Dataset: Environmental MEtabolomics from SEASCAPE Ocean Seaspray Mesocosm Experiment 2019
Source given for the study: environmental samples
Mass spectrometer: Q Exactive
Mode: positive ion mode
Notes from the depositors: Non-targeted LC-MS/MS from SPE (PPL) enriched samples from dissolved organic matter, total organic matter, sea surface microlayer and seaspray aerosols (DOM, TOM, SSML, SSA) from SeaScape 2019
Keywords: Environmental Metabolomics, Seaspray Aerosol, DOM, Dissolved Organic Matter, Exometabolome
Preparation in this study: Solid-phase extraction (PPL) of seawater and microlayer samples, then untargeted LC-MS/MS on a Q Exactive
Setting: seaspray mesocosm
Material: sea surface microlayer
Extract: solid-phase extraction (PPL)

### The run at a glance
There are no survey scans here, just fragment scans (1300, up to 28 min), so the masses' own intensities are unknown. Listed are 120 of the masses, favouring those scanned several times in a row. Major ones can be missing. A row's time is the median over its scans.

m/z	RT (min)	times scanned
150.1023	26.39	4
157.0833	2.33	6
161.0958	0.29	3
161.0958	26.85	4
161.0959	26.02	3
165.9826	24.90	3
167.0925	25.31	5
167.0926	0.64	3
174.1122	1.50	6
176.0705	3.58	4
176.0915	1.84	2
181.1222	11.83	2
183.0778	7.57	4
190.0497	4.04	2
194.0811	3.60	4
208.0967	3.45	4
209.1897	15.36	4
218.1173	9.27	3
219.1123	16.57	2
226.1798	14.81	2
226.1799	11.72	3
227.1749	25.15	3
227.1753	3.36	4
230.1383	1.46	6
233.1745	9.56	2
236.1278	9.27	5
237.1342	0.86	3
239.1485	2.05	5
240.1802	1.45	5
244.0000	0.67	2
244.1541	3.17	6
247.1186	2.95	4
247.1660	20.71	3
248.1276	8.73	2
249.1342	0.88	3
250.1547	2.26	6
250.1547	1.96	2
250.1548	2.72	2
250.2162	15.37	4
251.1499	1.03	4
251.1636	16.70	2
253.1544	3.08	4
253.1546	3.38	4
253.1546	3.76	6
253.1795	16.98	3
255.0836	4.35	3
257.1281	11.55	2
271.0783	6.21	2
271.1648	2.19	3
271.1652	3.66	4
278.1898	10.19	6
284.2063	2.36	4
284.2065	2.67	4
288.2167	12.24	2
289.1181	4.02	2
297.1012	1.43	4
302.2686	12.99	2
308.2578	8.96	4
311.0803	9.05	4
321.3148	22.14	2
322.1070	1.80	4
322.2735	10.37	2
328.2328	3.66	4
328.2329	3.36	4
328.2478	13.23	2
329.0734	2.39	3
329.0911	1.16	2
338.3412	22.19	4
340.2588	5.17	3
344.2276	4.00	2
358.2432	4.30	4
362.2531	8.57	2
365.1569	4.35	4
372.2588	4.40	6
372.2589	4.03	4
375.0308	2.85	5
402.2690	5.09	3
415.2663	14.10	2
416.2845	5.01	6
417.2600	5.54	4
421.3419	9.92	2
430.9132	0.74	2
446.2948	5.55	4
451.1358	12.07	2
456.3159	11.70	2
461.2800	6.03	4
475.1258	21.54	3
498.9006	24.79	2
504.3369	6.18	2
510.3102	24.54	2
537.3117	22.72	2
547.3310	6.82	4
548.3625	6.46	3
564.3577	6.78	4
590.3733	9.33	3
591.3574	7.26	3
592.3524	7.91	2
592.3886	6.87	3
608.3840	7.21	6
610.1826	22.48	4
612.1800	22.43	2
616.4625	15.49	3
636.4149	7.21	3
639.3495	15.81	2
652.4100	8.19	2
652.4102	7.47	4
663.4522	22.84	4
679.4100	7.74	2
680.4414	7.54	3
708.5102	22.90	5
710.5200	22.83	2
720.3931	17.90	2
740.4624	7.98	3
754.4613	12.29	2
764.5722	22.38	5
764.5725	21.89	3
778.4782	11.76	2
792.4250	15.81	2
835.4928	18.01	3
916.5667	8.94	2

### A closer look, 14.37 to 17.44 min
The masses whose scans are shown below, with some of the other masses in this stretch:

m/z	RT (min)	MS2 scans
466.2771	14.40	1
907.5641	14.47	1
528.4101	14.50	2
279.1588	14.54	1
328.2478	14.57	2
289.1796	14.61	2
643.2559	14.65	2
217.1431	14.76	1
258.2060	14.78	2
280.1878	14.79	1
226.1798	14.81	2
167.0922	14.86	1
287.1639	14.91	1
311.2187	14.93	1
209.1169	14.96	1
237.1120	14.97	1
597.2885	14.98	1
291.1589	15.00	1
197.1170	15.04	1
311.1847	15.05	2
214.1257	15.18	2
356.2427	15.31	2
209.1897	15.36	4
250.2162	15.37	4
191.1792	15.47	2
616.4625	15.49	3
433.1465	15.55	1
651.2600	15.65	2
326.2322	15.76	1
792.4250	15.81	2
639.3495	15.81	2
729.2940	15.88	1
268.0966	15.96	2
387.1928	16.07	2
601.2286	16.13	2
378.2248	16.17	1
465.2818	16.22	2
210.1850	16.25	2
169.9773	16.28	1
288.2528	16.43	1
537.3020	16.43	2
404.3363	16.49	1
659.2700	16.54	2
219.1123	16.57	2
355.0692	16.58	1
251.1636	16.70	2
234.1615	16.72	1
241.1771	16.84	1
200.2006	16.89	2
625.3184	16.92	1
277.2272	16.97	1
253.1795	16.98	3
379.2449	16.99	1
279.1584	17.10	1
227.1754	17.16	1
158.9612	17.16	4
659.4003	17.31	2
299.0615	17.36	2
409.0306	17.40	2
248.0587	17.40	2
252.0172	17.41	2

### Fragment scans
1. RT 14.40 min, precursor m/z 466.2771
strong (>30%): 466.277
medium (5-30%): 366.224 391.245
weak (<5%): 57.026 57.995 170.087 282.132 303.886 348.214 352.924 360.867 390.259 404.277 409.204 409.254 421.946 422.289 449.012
Best ion formula, uncertain: C23H41NNaO7+.
Peak formulas, by exact mass:
- 466.277 C23H41NNaO7+ (precursor)
- 409.254 C21H38NaO6+ loss of C2H3NO
- 391.245 C21H36NaO5+ loss of C2H5NO2
- 390.259 C21H37NNaO4+ loss of C2H4O3
- 366.224 C18H33NNaO5+
- 348.214 C18H31NNaO4+

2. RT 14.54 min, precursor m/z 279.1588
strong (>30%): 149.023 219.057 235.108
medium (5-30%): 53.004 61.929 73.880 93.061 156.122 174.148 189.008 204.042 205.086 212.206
Best ion formula, uncertain: C16H23O4+.

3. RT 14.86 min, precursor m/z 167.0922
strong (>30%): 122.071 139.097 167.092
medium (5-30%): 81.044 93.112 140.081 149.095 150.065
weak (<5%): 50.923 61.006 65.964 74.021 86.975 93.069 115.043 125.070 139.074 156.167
Neutral losses: NH3 to 150.065, HCN to 140.081, CO to 139.097, CH3NO to 122.071. Candidate ion formulas, none certain: C7H11N4O+ 0.93. If C7H11N4O+: assigned ions: 150.065 C7H8N3O+, 140.081 C6H10N3O+, 139.097 C6H11N4+, 122.071 C6H8N3+, 81.044 C4H5N2+.

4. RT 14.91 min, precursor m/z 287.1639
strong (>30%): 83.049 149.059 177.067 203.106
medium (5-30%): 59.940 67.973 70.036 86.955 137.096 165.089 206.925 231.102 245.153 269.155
The ion is C18H23O3+.
Peak formulas, by exact mass:
- 245.153 C16H21O2+ loss of C2H2O
- 203.106 C13H15O2+ loss of C5H8O
- 149.059 C9H9O2+
- 137.096 C9H13O+
- 83.049 C5H7O+

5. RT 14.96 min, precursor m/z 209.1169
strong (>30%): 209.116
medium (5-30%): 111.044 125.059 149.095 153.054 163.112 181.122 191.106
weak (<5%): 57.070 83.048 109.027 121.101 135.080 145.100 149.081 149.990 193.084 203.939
The ion is C12H17O3+.
Peak formulas, by exact mass:
- 209.116 C12H17O3+ (precursor)
- 191.106 C12H15O2+ loss of H2O
- 181.122 C11H17O2+ loss of CO
- 163.112 C11H15O+ loss of CH2O2
- 153.054 C8H9O3+ loss of C4H8
- 149.095 C10H13O+ loss of C2H4O2
- 145.100 C11H13+ loss of CH2O2 + H2O
- 135.080 C9H11O+ loss of C3H6O2
- 125.059 C7H9O2+ loss of C5H8O
- 121.101 C9H13+ loss of C3H4O3
- 111.044 C6H7O2+ loss of C6H10O
- 109.027 C6H5O2+
- 83.048 C5H7O+
- 57.070 C4H9+

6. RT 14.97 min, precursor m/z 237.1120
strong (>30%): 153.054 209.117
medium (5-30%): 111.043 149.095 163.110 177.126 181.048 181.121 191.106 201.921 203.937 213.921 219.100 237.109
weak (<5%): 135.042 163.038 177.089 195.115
The ion is C13H17O4+.
Peak formulas, by exact mass:
- 237.109 C13H17O4+ (precursor)
- 209.117 C12H17O3+ loss of CO
- 191.106 C12H15O2+ loss of CH2O2
- 181.121 C11H17O2+ loss of C2O2
- 181.048 C9H9O4+ loss of C4H8
- 163.110 C11H15O+ loss of C2H2O3
- 163.038 C9H7O3+ loss of C4H10O
- 153.054 C8H9O3+ loss of C5H8O
- 149.095 C10H13O+ loss of C3H4O3
- 111.043 C6H7O2+

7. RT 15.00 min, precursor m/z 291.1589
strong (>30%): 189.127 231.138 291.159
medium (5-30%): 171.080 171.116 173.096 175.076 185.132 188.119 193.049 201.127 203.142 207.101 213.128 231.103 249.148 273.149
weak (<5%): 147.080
The ion is C17H23O4+.
Peak formulas, by exact mass:
- 291.159 C17H23O4+ (precursor)
- 249.148 C15H21O3+ loss of C2H2O
- 231.138 C15H19O2+ loss of C2H4O2
- 213.128 C15H17O+ loss of C2H6O3
- 207.101 C12H15O3+ loss of C5H8O
- 203.142 C14H19O+ loss of C3H4O3
- 201.127 C14H17O+ loss of C3H6O3
- 193.049 C10H9O4+ loss of C7H14
- 189.127 C13H17O+
- 185.132 C14H17+
- 175.076 C11H11O2+
- 173.096 C12H13O+
- 171.116 C13H15+
- 171.080 C12H11O+
- 147.080 C10H11O+

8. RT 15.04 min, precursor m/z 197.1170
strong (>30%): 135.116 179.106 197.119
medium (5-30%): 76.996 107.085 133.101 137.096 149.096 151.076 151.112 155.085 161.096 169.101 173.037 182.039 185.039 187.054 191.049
Neutral losses: H2O to 179.106, 2 H2O to 161.096, CH2O2 + H2O to 133.101. Candidate ion formulas, none certain: C11H17O3+ 0.95. Top candidate: [M+H]+ of C11H16O3. If C11H17O3+: assigned product ions: 179.106 C11H15O2+, 161.096 C11H13O+, 151.112 C10H15O+, 151.076 C9H11O2+, 149.096 C10H13O+, 137.096 C9H13O+, 135.116 C10H15+, 133.101 C10H13+, 107.085 C8H11+. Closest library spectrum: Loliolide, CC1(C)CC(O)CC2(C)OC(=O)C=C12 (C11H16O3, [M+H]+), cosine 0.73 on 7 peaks; too weak to name it.

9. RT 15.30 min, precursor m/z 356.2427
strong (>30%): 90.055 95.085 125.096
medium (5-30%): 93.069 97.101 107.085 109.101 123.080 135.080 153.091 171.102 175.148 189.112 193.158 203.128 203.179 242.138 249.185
Likely formula C19H33NO5 ([M+H]+, ion C19H34NO5+).
Peak formulas, by exact mass:
- 249.185 C16H25O2+
- 242.138 C12H20NO4+
- 203.179 C15H23+
- 203.128 C10H19O4+
- 193.158 C13H21O+
- 189.112 C9H17O4+
- 175.148 C13H19+
- 171.102 C9H15O3+
- 153.091 C9H13O2+
- 135.080 C9H11O+
- 125.096 C8H13O+
- 123.080 C8H11O+
- 109.101 C8H13+
- 107.085 C8H11+
- 97.101 C7H13+
- 95.085 C7H11+
- 93.069 C7H9+
- 90.055 C3H8NO2+

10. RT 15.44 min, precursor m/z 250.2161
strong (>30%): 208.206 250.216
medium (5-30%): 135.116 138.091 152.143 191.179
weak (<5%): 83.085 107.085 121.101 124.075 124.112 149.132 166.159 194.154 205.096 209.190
The ion is C16H28NO+.
Peak formulas, by exact mass:
- 250.216 C16H28NO+ (precursor)
- 209.190 C14H25O+ loss of C2H3N
- 208.206 C14H26N+ loss of C2H2O
- 191.179 C14H23+ loss of C2H5NO
- 152.143 C10H18N+ loss of C6H10O
- 149.132 C11H17+
- 138.091 C8H12NO+
- 135.116 C10H15+
- 107.085 C8H11+

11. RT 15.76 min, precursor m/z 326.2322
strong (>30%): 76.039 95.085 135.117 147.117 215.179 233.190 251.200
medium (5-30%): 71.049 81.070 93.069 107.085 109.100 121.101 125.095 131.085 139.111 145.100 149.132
Tentatively the lipid FA 16:2;O amide of glycine (C18H31NO4, [M+H]+).
Peak formulas, by exact mass:
- 251.200 C16H27O2+ loss of C2H5NO2
- 233.190 C16H25O+ loss of C2H7NO3
- 215.179 C16H23+
- 149.132 C11H17+
- 147.117 C11H15+
- 145.100 C11H13+
- 139.111 C9H15O+
- 135.117 C10H15+
- 131.085 C10H11+
- 125.095 C8H13O+
- 121.101 C9H13+
- 109.100 C8H13+
- 107.085 C8H11+
- 95.085 C7H11+
- 93.069 C7H9+
- 81.070 C6H9+
- 76.039 C2H6NO2+
- 71.049 C4H7O+

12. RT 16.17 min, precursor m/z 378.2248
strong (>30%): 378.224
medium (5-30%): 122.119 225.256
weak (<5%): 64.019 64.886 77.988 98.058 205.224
Best ion formula, uncertain: C19H33NNaO5+. Another ion of the same compound would help confirm this.

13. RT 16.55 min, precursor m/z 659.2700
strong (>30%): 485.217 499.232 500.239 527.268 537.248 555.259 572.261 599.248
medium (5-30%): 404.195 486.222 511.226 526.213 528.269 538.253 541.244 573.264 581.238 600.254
Likely formula C35H38N4O9 ([M+H]+, ion C35H39N4O9+).
Peak formulas, by exact mass:
- 599.248 C33H35N4O7+ loss of C2H4O2
- 581.238 C33H33N4O6+ loss of C2H6O3
- 541.244 C31H33N4O5+
- 485.217 C28H29N4O4+
- 404.195 C24H26N3O3+

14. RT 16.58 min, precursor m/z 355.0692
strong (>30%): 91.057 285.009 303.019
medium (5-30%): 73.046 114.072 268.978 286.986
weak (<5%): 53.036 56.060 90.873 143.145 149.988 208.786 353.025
Likely siloxane background ion.

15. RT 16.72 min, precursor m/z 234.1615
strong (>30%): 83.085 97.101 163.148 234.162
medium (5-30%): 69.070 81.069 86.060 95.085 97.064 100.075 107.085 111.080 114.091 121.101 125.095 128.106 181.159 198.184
Best ion formula, uncertain: C12H25ClNO+.
Peak formulas, by exact mass:
- 234.162 C12H25ClNO+ (precursor)
- 198.184 C12H24NO+ loss of HCl
- 128.106 C7H14NO+
- 125.095 C8H13O+
- 121.101 C9H13+
- 114.091 C6H12NO+
- 111.080 C7H11O+
- 107.085 C8H11+
- 100.075 C5H10NO+
- 97.101 C7H13+
- 97.064 C6H9O+
- 95.085 C7H11+
- 86.060 C4H8NO+
- 83.085 C6H11+
- 81.069 C6H9+
- 69.070 C5H9+

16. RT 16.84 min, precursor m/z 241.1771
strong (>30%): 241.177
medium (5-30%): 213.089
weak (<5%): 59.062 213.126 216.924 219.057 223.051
The ion is C12H26NaO3+. Another ion of the same compound would help confirm this.

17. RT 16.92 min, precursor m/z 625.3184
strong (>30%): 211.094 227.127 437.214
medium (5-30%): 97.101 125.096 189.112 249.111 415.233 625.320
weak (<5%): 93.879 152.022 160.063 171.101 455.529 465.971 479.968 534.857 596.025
Best ion formula, uncertain: C30H50NaO12+.
Peak formulas, by exact mass:
- 625.320 C30H50NaO12+ (precursor)
- 437.214 C21H34NaO8+
- 249.111 C14H17O4+
- 227.127 C12H19O4+
- 211.094 C9H16NaO4+
- 189.112 C9H17O4+
- 171.101 C9H15O3+
- 125.096 C8H13O+
- 97.101 C7H13+

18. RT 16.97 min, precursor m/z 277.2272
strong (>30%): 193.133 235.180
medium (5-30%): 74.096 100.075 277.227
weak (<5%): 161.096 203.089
Tentatively 3-[2,6-di(propan-2-yl)phenyl]-1,1-diethylurea, CCN(CC)C(=O)Nc1c(C(C)C)cccc1C(C)C (C17H28N2O, [M+H]+).
Peak formulas, by exact mass:
- 277.227 C17H29N2O+ (precursor)
- 235.180 C14H23N2O+ loss of C3H6
- 193.133 C11H17N2O+ loss of C6H12
- 100.075 C5H10NO+
- 74.096 C4H12N+
Structure candidates for C17H28N2O [M+H]+, most likely first:
- 66% 3-[2,6-di(propan-2-yl)phenyl]-1,1-diethylurea, CCN(CC)C(=O)Nc1c(C(C)C)cccc1C(C)C
- 34% other

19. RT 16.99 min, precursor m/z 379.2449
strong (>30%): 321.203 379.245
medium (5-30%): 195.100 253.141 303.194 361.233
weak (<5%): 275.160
Likely formula C20H36O5 ([M+Na]+, ion C20H36NaO5+).
Peak formulas, by exact mass:
- 379.245 C20H36NaO5+ (precursor)
- 361.233 C20H34NaO4+ loss of H2O
- 321.203 C17H30NaO4+ loss of C3H6O
- 253.141 C12H22NaO4+

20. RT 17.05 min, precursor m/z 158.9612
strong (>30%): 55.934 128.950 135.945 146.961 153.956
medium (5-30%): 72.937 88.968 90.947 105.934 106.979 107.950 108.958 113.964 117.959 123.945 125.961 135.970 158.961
Likely inorganic or metal-containing ion.

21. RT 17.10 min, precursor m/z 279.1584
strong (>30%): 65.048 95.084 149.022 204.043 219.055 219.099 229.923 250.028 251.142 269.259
Best ion formula, uncertain: C16H23O4+.

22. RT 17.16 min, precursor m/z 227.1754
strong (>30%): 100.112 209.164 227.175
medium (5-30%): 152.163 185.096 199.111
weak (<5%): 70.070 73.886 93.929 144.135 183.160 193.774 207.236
The ion is C12H23N2O2+. This scan alone may not settle the call.
Peak formulas, by exact mass:
- 227.175 C12H23N2O2+ (precursor)
- 209.164 C12H21N2O+ loss of H2O
- 100.112 C6H14N+
Structure candidates for C12H22N2O2 [M+H]+, most likely first:
- 33% 1,8-diazacyclotetradecane-2,7-dione, O=C1CCCCC(=O)NCCCCCCN1
- 67% other

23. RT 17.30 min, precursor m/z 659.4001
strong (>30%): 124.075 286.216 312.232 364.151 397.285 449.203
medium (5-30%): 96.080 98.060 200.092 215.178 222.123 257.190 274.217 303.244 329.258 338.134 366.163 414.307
Fragments with one fitting formula: 124.075 C7H10NO+, 98.060 C5H8NO+, 96.080 C6H10N+.

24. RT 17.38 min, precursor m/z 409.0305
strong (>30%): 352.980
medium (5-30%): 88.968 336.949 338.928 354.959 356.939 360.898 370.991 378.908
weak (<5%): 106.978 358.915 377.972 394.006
Likely inorganic or metal-containing ion.

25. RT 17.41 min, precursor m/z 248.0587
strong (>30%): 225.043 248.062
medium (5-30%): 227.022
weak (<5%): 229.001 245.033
Likely siloxane background ion.

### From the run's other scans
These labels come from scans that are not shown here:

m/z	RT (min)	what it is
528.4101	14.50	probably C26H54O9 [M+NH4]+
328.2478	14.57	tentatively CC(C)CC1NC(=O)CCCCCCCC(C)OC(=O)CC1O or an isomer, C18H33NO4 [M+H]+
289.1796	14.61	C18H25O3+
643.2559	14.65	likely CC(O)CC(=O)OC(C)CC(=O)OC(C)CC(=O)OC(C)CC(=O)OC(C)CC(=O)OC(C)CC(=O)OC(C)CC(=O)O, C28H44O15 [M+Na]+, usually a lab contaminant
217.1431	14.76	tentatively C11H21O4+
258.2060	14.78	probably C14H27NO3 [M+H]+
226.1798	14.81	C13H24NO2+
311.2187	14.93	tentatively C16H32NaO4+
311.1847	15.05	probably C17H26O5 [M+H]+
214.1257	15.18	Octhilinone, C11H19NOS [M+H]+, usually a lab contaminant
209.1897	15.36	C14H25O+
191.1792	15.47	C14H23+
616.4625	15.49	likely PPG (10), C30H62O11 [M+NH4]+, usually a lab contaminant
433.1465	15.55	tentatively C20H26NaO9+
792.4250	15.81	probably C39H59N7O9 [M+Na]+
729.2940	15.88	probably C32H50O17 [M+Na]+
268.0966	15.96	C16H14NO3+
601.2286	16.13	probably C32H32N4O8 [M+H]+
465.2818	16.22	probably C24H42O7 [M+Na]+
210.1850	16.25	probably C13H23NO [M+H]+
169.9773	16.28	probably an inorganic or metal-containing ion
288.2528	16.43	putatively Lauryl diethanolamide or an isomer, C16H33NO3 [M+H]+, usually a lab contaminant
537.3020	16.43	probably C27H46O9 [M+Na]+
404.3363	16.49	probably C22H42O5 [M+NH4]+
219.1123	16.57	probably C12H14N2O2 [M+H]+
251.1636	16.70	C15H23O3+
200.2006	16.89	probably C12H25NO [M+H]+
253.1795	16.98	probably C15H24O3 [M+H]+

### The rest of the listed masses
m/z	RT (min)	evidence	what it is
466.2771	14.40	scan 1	tentatively C23H41NNaO7+
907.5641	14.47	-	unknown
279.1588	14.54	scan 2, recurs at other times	tentatively C16H23O4+ (perhaps background, or a peak's tail)
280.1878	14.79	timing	probably [M+Na]+ of the molecule that gives 258.2060 (C14H27NO3)
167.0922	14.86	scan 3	unknown
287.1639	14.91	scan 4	C18H23O3+
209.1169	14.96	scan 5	C12H17O3+
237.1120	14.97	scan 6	C13H17O4+
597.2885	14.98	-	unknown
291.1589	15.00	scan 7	C17H23O4+
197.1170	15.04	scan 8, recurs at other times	unknown (perhaps background, or a peak's tail)
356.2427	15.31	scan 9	probably C19H33NO5 [M+H]+
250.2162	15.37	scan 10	C16H28NO+
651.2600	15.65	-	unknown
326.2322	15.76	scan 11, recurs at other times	tentatively FA 16:2;O amide of glycine, C18H31NO4 [M+H]+ (perhaps background, or a peak's tail)
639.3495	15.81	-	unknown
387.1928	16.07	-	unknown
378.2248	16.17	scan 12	tentatively C19H33NNaO5+
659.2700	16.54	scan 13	probably C35H38N4O9 [M+H]+
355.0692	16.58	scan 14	probably a siloxane background ion
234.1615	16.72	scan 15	tentatively C12H25ClNO+
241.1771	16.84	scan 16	probably C12H26NaO3+
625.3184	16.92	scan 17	tentatively C30H50NaO12+
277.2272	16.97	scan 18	tentatively 3-[2,6-di(propan-2-yl)phenyl]-1,1-diethylurea, C17H28N2O [M+H]+
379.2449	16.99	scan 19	probably C20H36O5 [M+Na]+
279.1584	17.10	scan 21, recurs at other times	tentatively C16H23O4+ (perhaps background, or a peak's tail)
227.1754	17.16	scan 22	probably C12H23N2O2+
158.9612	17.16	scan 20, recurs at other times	probably an inorganic or metal-containing ion (perhaps background, or a peak's tail)
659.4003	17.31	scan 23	unknown
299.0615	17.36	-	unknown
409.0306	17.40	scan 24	probably an inorganic or metal-containing ion
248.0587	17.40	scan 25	probably a siloxane background ion
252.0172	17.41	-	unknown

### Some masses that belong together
- At 14.78 min, 2 masses probably come from one molecule, C14H27NO3: 258.2060 [M+H]+ and 280.1878 [M+Na]+.